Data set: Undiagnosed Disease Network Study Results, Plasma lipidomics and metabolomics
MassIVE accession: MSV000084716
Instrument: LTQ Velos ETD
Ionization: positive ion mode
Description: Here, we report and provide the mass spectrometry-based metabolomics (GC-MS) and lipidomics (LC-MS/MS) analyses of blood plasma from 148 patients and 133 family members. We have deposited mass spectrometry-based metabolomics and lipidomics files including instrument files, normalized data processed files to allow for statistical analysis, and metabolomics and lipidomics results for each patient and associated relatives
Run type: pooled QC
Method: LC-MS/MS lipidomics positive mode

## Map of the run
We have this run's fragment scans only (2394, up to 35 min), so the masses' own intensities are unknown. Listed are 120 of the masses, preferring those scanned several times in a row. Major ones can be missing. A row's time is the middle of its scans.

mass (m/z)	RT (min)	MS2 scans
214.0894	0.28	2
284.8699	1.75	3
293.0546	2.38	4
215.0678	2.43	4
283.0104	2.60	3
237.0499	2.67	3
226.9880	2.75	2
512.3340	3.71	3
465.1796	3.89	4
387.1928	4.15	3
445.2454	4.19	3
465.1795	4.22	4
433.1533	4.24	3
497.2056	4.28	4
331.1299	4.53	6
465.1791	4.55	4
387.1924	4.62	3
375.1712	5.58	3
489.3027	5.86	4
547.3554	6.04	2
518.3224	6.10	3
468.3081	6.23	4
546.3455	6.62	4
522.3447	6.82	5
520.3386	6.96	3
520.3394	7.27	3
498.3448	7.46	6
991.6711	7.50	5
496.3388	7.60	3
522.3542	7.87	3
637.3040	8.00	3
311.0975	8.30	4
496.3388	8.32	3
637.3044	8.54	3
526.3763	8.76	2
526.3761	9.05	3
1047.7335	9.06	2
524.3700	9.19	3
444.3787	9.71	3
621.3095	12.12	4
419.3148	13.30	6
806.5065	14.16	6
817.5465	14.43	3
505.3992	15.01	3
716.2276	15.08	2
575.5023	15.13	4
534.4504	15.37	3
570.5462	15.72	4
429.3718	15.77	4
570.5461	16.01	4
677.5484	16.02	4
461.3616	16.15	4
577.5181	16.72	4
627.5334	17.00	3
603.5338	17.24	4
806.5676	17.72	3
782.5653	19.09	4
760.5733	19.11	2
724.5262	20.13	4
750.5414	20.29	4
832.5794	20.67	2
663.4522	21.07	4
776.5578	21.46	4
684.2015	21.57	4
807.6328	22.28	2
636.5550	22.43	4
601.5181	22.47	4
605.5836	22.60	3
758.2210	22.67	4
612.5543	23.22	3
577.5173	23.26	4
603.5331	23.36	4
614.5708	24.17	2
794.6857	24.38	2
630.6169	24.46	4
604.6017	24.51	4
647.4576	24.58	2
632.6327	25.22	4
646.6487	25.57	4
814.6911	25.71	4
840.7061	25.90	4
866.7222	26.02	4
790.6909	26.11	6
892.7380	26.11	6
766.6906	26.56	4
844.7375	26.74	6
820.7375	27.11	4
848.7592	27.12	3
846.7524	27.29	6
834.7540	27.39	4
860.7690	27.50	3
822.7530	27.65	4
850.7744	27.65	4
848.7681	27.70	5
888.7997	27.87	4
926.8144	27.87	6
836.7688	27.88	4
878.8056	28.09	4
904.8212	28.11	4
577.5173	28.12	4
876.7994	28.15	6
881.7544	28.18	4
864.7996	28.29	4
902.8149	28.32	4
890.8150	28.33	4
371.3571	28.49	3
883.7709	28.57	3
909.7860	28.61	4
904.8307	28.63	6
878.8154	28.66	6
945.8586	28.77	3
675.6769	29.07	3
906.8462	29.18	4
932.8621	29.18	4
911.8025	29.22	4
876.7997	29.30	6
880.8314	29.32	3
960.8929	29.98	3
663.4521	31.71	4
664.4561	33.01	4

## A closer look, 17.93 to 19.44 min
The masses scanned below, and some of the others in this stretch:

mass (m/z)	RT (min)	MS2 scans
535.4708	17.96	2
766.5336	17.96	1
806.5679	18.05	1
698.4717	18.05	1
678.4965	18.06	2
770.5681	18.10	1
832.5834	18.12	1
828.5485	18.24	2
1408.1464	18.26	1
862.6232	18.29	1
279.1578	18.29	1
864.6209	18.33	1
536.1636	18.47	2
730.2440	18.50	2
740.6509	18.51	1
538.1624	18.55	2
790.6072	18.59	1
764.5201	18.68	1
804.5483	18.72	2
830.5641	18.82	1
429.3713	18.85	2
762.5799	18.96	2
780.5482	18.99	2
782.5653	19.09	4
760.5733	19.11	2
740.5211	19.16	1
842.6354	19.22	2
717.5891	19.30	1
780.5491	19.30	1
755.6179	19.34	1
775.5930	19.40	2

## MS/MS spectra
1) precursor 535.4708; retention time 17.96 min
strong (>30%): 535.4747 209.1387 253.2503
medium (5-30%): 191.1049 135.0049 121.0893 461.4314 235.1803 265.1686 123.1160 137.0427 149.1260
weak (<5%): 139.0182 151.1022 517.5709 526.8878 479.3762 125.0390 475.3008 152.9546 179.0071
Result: The ion is C34H63O4+. A better scan would help confirm this.

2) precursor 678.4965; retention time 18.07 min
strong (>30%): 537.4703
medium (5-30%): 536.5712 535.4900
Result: Ion formula probably C36H71NO8P+. The selected precursor is its M+2 isotope peak.

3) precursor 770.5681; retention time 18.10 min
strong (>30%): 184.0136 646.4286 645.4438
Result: Ion formula probably C43H81NO8P+.

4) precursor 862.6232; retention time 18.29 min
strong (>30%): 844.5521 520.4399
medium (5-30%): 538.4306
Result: The ion is C46H88NO13+. A better scan would help confirm this. Much of the strong signal is not assigned to this ion.

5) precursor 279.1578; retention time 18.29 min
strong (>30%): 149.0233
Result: Ion formula probably C16H23O4+.
Peak formulas, by exact mass:
m/z 149.0233 C8H5O3+
Ranked candidates for C16H22O4 [M+H]+:
Dibutyl phthalate, CCCCOC(=O)c1ccccc1C(=O)OCCCC: 0.32
other: 0.68

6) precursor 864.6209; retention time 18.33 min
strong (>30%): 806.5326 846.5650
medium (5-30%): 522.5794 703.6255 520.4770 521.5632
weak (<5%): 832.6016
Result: Ion formula probably C46H88NO13+. The selected precursor is its M+2 isotope peak.

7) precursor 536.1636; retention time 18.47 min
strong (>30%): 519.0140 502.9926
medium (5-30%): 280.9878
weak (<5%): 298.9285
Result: Likely siloxane background ion. A better scan would help confirm this.

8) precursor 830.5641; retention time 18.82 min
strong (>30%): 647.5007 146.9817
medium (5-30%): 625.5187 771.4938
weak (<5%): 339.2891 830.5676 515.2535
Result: C46H82NNaO8P+; most likely C46H82NO8P as [M+Na]+. No structure assigned.
Peak formulas, by exact mass:
m/z 146.9817 C2H5NaO4P+
m/z 771.4938 C43H73NaO8P+ (loss of C3H9N)
m/z 830.5676 precursor

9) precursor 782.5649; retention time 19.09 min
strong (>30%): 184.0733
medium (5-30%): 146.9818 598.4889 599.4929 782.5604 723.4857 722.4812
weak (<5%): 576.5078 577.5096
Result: Ion formula probably C42H82NNaO8P+.
Peak formulas, by exact mass:
m/z 146.9818 C2H5NaO4P+
m/z 782.5604 precursor

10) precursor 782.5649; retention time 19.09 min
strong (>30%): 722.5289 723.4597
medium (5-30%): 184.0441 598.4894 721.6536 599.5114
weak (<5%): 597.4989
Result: Ion formula probably C44H81NO8P+.

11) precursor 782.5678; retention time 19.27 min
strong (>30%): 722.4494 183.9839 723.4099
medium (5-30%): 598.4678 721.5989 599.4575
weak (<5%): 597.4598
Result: Ion formula probably C44H81NO8P+. A better scan would help confirm this. Much of the strong signal is not assigned to this ion.

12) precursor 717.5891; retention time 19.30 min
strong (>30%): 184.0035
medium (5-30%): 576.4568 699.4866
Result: Ion formula probably C40H82N2O6P+. A better scan would help confirm this.

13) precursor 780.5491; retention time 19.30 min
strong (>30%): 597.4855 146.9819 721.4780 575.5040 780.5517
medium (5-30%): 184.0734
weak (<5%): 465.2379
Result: C42H80NNaO8P+; most likely C42H80NO8P as [M+Na]+. No structure assigned.
Peak formulas, by exact mass:
m/z 146.9819 C2H5NaO4P+
m/z 575.5040 C37H67O4+
m/z 721.4780 C39H71NaO8P+ (loss of C3H9N)
m/z 780.5517 precursor

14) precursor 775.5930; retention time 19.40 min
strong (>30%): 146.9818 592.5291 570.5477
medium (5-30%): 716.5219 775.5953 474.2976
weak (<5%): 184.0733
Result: Ion formula probably C42H84N2O8P+. A better scan would help confirm this.
Peak formulas, by exact mass:
m/z 474.2976 C24H45NO6P+
m/z 592.5291 C37H70NO4+
m/z 716.5219 C39H75NO8P+ (loss of C3H9N)
m/z 775.5953 precursor

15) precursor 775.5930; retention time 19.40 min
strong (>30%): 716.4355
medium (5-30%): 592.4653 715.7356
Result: Ion formula probably C42H84N2O8P+. A better scan would help confirm this. Much of the strong signal is not assigned to this ion.

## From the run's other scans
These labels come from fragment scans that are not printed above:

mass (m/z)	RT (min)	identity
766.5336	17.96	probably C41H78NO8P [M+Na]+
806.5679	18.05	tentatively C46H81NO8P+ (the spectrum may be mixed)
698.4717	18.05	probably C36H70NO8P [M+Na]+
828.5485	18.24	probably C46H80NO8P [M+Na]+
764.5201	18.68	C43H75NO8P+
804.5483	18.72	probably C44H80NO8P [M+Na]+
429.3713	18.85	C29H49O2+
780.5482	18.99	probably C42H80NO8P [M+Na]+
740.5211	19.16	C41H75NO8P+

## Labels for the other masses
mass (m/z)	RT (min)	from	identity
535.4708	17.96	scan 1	probably C34H63O4+
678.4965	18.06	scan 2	perhaps an isotope peak of C36H71NO8P+
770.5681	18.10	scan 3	tentatively C43H81NO8P+
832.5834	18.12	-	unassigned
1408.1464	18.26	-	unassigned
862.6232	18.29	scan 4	probably C46H88NO13+ (the spectrum may be mixed)
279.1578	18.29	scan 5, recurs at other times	tentatively C16H23O4+ (perhaps background, or a peak's tail)
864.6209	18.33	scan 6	perhaps an isotope peak of C46H88NO13+
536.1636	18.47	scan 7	probably a siloxane background ion
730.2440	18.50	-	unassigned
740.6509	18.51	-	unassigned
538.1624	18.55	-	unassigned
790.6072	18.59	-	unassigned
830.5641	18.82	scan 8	probably C46H82NO8P [M+Na]+
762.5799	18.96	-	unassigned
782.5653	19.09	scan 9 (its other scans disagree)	tentatively C42H82NNaO8P+
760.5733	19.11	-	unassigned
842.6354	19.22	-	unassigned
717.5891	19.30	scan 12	tentatively C40H82N2O6P+
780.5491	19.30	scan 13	probably C42H80NO8P [M+Na]+
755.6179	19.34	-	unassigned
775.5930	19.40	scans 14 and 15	tentatively C42H84N2O8P+